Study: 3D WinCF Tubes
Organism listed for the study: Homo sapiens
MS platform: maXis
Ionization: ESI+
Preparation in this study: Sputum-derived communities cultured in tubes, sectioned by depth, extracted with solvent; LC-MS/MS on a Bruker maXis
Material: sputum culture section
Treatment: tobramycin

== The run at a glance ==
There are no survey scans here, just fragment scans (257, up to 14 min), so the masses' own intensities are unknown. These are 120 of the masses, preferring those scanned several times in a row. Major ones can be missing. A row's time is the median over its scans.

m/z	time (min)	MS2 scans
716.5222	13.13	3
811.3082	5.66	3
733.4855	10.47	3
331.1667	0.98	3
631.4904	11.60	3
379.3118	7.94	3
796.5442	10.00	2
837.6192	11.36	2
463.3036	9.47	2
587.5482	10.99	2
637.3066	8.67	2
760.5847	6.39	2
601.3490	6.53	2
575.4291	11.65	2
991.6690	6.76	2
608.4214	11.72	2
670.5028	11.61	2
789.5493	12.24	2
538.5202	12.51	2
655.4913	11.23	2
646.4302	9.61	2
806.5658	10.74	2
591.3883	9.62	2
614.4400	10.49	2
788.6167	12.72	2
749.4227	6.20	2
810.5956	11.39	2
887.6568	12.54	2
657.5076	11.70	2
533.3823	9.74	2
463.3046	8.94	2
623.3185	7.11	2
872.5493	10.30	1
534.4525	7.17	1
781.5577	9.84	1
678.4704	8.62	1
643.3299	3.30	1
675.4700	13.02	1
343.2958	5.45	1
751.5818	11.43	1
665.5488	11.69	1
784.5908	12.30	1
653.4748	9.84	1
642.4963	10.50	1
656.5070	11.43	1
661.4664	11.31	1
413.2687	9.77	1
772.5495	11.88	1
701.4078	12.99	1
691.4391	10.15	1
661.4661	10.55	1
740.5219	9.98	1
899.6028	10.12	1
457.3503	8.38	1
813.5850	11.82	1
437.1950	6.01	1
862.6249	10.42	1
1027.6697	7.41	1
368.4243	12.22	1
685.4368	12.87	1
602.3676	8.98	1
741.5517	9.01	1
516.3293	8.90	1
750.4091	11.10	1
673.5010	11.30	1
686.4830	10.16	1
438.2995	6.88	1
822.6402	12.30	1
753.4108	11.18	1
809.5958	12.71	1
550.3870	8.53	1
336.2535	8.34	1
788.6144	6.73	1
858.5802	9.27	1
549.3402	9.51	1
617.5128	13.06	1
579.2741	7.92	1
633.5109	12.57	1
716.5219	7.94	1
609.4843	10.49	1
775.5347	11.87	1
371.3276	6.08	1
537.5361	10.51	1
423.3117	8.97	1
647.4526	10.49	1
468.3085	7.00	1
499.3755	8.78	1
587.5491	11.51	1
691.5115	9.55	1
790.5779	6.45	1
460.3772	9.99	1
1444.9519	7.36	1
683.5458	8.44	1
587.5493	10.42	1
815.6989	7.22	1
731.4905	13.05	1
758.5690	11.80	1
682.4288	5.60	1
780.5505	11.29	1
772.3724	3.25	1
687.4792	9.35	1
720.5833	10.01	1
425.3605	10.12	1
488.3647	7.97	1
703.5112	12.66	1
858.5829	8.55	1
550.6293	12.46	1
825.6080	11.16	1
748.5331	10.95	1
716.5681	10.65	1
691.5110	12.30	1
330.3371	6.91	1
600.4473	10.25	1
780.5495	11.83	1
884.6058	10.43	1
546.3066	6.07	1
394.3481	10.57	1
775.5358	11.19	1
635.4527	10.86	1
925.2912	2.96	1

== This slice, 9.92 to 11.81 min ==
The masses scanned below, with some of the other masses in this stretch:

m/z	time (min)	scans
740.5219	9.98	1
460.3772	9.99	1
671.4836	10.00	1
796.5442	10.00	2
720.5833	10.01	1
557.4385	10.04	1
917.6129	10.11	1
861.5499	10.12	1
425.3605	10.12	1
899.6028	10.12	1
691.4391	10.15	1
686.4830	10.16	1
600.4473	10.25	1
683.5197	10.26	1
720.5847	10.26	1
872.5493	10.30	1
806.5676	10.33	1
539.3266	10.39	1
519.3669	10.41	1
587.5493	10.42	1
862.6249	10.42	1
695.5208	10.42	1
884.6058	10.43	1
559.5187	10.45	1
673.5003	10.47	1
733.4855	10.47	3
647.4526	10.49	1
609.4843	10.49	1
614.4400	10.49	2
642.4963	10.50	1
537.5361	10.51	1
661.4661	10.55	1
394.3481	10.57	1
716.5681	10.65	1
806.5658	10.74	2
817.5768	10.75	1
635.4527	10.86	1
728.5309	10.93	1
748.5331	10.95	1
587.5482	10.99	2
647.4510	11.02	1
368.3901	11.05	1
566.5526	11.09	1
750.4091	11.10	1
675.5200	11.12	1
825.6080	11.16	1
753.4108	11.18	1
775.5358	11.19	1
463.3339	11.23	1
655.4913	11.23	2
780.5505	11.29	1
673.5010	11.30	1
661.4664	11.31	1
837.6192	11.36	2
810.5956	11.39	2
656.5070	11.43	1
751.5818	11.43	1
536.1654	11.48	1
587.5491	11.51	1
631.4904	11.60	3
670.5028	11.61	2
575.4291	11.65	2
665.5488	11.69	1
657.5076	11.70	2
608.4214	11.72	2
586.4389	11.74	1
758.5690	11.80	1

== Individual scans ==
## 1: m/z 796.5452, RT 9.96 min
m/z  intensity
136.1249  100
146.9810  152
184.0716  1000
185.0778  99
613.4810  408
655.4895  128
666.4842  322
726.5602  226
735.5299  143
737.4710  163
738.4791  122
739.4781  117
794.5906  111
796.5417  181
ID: Tentative composition C44H79NO9P+. Estimated probability 0.61.
Assigned peaks:
m/z 666.4842 C38H69NO6P+
m/z 735.5299 C43H76O7P+
m/z 737.4710 C41H70O9P+
m/z 796.5417 C44H79NO9P+ precursor

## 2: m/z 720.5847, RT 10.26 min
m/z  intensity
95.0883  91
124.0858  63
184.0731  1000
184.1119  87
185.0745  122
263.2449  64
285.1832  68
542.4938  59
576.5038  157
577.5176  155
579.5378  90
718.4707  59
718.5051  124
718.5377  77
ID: Tentatively the lipid PC O-32:0 (C40H82NO7P, [M+H]+). This scan alone may not settle the call. Estimated probability 0.69.
Assigned peaks:
m/z 184.1119 C13H14N+
m/z 577.5176 C37H69O4+
m/z 579.5378 C37H71O4+

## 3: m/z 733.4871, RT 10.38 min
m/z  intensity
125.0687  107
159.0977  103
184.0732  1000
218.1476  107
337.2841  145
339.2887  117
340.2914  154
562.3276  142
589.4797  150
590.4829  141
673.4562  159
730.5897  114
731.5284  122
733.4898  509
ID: Unassigned.

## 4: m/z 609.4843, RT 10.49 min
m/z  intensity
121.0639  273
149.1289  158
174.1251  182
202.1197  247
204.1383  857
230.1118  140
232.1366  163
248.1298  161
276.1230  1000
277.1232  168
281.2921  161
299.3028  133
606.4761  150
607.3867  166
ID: Unassigned.

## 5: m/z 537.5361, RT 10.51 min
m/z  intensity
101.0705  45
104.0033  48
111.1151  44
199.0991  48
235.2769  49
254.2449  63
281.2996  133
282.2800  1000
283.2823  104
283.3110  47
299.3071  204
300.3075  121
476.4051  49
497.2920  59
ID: Likely formula C34H68N2O2 ([M+H]+, ion C34H69N2O2+). This scan alone may not settle the call. Estimated probability 0.70.
Candidates for C34H68N2O2 [M+H]+, with the chance of each:
N-[2-(hexadecanoylamino)ethyl]hexadecanamide, CCCCCCCCCCCCCCCC(=O)NCCNC(=O)CCCCCCCCCCCCCCC (0.24)
2-hexyl-N-[2-(2-hexyldecanoylamino)ethyl]decanamide, CCCCCCCCC(CCCCCC)C(=O)NCCNC(=O)C(CCCCCC)CCCCCCCC (0.03)
not listed (0.73)
Assigned peaks:
m/z 101.0705 C4H9N2O+
m/z 111.1151 C8H15+
m/z 254.2449 C16H32NO+
m/z 282.2800 C18H36NO+
m/z 283.3110 C18H39N2+
m/z 299.3071 C18H39N2O+

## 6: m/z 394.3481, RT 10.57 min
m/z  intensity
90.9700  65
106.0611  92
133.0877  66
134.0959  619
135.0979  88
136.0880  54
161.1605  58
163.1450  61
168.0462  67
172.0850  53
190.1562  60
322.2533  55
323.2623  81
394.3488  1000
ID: Tentatively DODPA, CC(C)(C)CC(C)(C)c1ccc(Nc2ccc(C(C)(C)CC(C)(C)C)cc2)cc1 or a related isomer (C28H43N, [M+H]+). Estimated probability 0.58.
Candidates for C28H43N [M+H]+, with the chance of each:
DODPA, CC(C)(C)CC(C)(C)c1ccc(Nc2ccc(C(C)(C)CC(C)(C)C)cc2)cc1 (0.43)
not listed (0.57)
Assigned peaks:
m/z 134.0959 C9H12N+
m/z 322.2533 C23H32N+
m/z 394.3488 C28H44N+ precursor

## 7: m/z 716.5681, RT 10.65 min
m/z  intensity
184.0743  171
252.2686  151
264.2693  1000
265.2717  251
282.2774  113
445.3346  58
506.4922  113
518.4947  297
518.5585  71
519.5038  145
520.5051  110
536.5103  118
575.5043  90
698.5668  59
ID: Likely formula C40H77NO9 ([M+H]+, ion C40H78NO9+). Estimated probability 0.97.
Assigned peaks:
m/z 252.2686 C17H34N+
m/z 264.2693 C18H34N+
m/z 282.2774 C18H36NO+
m/z 506.4922 C33H64NO2+
m/z 518.4947 C34H64NO2+
m/z 520.5051 C34H66NO2+
m/z 575.5043 C37H67O4+

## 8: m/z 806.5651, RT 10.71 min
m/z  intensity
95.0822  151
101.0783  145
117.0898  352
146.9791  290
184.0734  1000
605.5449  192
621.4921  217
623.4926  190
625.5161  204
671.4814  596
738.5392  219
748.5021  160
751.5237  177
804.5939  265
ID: Likely formula C46H80NO8P ([M+H]+, ion C46H81NO8P+). This scan alone may not settle the call. Estimated probability 0.80.
Assigned peaks:
m/z 117.0898 C6H13O2+
m/z 738.5392 C42H77NO7P+
m/z 751.5237 C43H76O8P+

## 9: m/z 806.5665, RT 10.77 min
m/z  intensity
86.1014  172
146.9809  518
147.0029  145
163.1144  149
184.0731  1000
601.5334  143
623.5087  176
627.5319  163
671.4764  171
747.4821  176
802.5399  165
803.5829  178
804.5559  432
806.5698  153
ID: Likely formula C46H80NO8P ([M+H]+, ion C46H81NO8P+).

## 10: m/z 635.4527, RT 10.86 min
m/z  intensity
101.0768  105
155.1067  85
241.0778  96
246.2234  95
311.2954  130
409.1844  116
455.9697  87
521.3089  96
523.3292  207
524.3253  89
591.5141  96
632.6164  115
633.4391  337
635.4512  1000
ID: Tentative composition C35H64NaO8+. This ion alone may not settle the call.

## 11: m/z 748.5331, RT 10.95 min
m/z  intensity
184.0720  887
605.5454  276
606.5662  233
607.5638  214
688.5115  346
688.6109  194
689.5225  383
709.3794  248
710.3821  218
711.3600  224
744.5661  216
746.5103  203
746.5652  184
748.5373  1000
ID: Mass differences fit C2H4O2 to 688.5115.

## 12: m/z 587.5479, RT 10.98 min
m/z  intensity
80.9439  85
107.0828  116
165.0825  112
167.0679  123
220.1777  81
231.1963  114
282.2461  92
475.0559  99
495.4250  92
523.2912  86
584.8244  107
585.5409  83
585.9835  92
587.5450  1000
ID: Tentative composition C36H72N2NaO2+. This ion alone may not settle the call.

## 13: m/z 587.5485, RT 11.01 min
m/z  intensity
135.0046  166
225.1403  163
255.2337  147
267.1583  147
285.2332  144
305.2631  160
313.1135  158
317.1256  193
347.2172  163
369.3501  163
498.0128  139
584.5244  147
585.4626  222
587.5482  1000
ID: The ion is C36H72N2NaO2+. This ion alone may not settle the call.

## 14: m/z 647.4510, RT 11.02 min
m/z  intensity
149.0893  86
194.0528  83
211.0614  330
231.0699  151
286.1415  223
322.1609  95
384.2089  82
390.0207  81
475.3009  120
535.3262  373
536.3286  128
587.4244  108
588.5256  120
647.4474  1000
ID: Mass differences fit C2H4O2 to 587.4244.

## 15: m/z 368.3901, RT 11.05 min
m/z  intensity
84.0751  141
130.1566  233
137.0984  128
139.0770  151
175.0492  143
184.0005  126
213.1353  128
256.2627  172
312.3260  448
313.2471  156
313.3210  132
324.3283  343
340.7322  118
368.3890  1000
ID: Tentative composition C24H50NO+. This scan alone may not settle the call.

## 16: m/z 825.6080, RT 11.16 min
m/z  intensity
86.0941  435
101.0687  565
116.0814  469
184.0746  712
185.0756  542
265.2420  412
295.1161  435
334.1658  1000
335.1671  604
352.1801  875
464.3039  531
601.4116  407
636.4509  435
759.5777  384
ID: Tentatively the lipid PC O-38:6;O (C46H82NO8P, [M+NH4]+). Estimated probability 0.58.
Assigned peaks:
m/z 334.1658 C18H24NO5+

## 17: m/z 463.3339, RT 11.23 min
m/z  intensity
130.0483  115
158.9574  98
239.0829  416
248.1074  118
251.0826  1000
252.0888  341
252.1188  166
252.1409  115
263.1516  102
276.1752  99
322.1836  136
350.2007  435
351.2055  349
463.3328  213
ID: Tentatively 1,4-bis(octylamino)anthracene-9,10-dione, CCCCCCCCNc1ccc(NCCCCCCCC)c2c1C(=O)c1ccccc1C2=O or a related isomer (C30H42N2O2, [M+H]+). This scan alone may not settle the call. Estimated probability 0.52.
Assigned peaks:
m/z 239.0829 C19H11+
m/z 248.1074 C17H14NO+
m/z 263.1516 C18H19N2+
m/z 276.1752 C20H22N+
m/z 351.2055 C22H27N2O2+
m/z 463.3328 C30H43N2O2+ precursor

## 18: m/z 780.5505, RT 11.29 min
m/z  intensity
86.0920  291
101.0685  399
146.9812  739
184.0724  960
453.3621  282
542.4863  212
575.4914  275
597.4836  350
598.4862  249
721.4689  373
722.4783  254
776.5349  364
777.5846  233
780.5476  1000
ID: Probably PC 36:5, C44H78NO8P, as [M+H]+. Estimated probability 0.75.
Assigned peaks:
m/z 722.4783 C40H69NO8P+
m/z 780.5476 C44H79NO8P+ precursor

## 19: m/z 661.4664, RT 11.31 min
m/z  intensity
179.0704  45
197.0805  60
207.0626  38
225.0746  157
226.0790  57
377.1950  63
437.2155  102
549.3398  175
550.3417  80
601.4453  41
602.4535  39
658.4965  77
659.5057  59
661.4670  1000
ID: Tentative composition C37H66NaO8+. Estimated probability 0.57.
Assigned peaks:
m/z 179.0704 C10H11O3+
m/z 197.0805 C10H13O4+
m/z 207.0626 C9H12NaO4+
m/z 377.1950 C19H30NaO6+
m/z 437.2155 C21H34NaO8+
m/z 549.3398 C29H50NaO8+
m/z 661.4670 C37H66NaO8+ precursor

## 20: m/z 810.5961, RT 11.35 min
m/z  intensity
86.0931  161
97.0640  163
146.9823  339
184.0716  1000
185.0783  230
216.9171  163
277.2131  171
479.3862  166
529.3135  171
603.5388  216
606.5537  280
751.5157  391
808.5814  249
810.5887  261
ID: Likely formula C46H84NO8P ([M+H]+, ion C46H85NO8P+). Estimated probability 0.75. Class: Glycerophospholipids.
Assigned peaks:
m/z 97.0640 C6H9O+
m/z 146.9823 C4H4O4P+
m/z 277.2131 C18H29O2+
m/z 479.3862 C26H56O5P+

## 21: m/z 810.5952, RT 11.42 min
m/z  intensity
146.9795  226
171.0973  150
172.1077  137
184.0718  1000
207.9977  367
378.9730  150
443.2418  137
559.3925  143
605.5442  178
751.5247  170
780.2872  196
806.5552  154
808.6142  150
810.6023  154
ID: Tentatively the lipid PC 38:4 (C46H84NO8P, [M+H]+). This scan alone may not settle the call. Estimated probability 0.69.
Assigned peaks:
m/z 751.5247 C43H76O8P+
m/z 810.6023 C46H85NO8P+ precursor

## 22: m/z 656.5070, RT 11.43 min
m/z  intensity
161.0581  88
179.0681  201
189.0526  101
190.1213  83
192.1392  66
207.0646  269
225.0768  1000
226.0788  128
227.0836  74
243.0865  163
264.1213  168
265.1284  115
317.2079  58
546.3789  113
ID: Tentative composition C37H70NO8+. Estimated probability 0.82.
Assigned peaks:
m/z 161.0581 C10H9O2+
m/z 179.0681 C10H11O3+
m/z 189.0526 C11H9O3+
m/z 190.1213 C12H16NO+
m/z 192.1392 C12H18NO+
m/z 207.0646 C11H11O4+
m/z 243.0865 C11H15O6+
m/z 264.1213 C14H18NO4+
m/z 265.1284 C11H21O7+
m/z 317.2079 C20H29O3+

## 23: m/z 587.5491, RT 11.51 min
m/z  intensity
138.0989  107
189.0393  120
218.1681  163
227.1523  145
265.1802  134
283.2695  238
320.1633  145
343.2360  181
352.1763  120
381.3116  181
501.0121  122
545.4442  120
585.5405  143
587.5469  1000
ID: Tentative composition C36H72N2NaO2+. This ion alone may not settle the call.

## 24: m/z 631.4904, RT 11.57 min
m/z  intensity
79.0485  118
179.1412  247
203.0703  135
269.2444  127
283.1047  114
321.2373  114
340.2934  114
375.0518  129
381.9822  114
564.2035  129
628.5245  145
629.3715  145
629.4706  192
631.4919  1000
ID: Tentative composition C39H67O6+. This scan alone may not settle the call. Much of the strong signal is not assigned to this ion.

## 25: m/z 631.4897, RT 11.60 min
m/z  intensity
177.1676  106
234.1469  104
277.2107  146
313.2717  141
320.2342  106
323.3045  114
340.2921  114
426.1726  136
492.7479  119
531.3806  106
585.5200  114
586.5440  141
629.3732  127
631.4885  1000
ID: Tentative composition C39H67O6+. This scan alone may not settle the call.

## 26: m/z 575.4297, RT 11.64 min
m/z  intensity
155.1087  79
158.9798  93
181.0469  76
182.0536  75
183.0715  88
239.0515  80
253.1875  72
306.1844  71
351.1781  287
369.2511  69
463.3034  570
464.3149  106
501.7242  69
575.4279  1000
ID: Tentative composition C33H60NaO6+. This scan alone may not settle the call.

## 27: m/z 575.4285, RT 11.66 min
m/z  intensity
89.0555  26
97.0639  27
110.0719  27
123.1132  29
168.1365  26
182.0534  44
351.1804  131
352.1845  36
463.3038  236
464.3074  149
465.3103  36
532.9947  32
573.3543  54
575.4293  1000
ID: Tentative composition C33H60NaO6+. This scan alone may not settle the call. Estimated probability 0.82.
Assigned peaks:
m/z 97.0639 C6H9O+
m/z 463.3038 C25H44NaO6+
m/z 575.4293 C33H60NaO6+ precursor

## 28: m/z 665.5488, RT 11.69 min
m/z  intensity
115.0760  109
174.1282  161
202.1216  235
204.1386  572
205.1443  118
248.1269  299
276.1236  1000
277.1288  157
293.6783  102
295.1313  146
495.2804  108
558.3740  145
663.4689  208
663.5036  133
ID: Small ions: 115.0760 C6H11O2+.

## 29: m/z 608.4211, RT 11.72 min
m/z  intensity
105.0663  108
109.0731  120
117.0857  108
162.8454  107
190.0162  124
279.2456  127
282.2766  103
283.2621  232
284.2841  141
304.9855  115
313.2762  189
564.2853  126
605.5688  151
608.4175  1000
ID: Tentative composition C36H60NNaO3P+. This ion alone may not settle the call.

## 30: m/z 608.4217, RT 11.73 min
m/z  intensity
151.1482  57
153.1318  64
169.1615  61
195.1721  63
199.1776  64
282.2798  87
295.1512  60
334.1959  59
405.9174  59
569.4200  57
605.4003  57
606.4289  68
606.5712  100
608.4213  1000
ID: Tentative composition C36H60NNaO3P+. This ion alone may not settle the call.

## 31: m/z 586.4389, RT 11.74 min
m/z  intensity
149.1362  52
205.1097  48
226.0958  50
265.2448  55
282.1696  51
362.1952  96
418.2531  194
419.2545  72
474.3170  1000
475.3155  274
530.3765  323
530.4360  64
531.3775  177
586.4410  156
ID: Tentative composition C38H56N3O2+. This scan alone may not settle the call.

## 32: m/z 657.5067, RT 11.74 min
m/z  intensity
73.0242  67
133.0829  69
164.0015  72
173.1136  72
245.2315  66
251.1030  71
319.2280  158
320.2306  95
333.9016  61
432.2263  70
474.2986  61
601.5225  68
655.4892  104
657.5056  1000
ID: Tentative composition C39H70NaO6+. This ion alone may not settle the call.

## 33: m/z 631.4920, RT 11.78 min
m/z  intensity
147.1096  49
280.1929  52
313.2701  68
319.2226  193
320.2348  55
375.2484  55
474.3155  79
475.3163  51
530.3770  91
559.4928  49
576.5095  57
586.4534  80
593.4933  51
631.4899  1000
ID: Tentative composition C39H67O6+. This scan alone may not settle the call.

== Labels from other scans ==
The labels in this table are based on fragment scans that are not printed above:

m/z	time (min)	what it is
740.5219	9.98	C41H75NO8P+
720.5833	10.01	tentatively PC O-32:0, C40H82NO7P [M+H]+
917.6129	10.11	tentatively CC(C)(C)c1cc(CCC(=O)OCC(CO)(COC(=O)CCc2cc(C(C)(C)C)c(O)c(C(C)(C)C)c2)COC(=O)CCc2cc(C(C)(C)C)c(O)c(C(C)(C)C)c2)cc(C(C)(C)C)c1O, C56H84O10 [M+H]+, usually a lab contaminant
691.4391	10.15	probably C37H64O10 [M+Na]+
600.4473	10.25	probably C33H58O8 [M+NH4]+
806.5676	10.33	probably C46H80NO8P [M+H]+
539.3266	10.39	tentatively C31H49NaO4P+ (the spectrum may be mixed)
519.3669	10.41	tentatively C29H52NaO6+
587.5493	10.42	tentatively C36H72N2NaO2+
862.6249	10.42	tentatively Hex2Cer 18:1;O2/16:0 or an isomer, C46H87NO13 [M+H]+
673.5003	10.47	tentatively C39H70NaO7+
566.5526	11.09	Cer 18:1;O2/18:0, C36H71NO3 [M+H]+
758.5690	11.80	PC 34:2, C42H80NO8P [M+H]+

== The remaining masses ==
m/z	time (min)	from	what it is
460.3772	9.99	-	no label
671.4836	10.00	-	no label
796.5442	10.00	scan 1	tentatively C44H79NO9P+
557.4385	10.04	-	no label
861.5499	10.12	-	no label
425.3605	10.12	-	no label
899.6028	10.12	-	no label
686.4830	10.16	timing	probably [M+NH4]+ of the molecule that gives 691.4391 (C37H64O10)
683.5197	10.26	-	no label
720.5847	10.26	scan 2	tentatively PC O-32:0, C40H82NO7P [M+H]+
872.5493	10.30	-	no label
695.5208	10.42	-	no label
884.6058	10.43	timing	probably [M+Na]+ of the molecule that gives 862.6249 (tentatively Hex2Cer 18:1;O2/16:0 or an isomer)
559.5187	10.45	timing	probably [M+Na]+ of the molecule that gives 537.5361 (C34H68N2O2)
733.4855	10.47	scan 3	no label
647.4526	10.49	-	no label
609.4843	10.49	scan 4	no label
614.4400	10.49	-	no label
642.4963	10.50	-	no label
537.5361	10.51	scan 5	probably C34H68N2O2 [M+H]+
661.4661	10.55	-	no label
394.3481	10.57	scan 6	tentatively DODPA or an isomer, C28H43N [M+H]+, usually a lab contaminant
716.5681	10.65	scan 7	probably C40H77NO9 [M+H]+
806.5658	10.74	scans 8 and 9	probably C46H80NO8P [M+H]+
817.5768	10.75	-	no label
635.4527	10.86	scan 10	tentatively C35H64NaO8+
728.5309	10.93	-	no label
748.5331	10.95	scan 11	no label
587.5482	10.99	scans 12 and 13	tentatively C36H72N2NaO2+
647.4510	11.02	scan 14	no label
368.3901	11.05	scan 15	tentatively C24H50NO+
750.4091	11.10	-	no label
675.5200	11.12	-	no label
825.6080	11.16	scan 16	tentatively PC O-38:6;O, C46H82NO8P [M+NH4]+
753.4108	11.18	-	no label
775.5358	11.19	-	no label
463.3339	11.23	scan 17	tentatively 1,4-bis(octylamino)anthracene-9,10-dione or an isomer, C30H42N2O2 [M+H]+, usually a lab contaminant
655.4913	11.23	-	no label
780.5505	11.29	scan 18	likely PC 36:5, C44H78NO8P [M+H]+
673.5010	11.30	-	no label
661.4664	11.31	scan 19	tentatively C37H66NaO8+
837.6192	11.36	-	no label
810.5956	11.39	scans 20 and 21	tentatively PC 38:4, C46H84NO8P [M+H]+
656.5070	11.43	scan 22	tentatively C37H70NO8+
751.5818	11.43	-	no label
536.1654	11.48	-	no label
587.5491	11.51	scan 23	tentatively C36H72N2NaO2+
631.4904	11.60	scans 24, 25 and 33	tentatively C39H67O6+ (the spectrum may be mixed)
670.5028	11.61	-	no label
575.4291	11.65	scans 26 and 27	tentatively C33H60NaO6+
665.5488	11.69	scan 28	no label
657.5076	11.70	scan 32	tentatively C39H70NaO6+
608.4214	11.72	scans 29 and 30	tentatively C36H60NNaO3P+
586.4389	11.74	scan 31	tentatively C38H56N3O2+

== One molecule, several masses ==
- At 10.15 min, 2 masses probably come from one molecule, C37H64O10: 691.4391 [M+Na]+ and 686.4830 [M+NH4]+.
- At 10.42 min, 2 masses probably come from one molecule, tentatively Hex2Cer 18:1;O2/16:0 or an isomer (C46H87NO13): 862.6249 [M+H]+ and 884.6058 [M+Na]+.
- At 10.51 min, 2 masses probably come from one molecule, C34H68N2O2: 537.5361 [M+H]+ and 559.5187 [M+Na]+.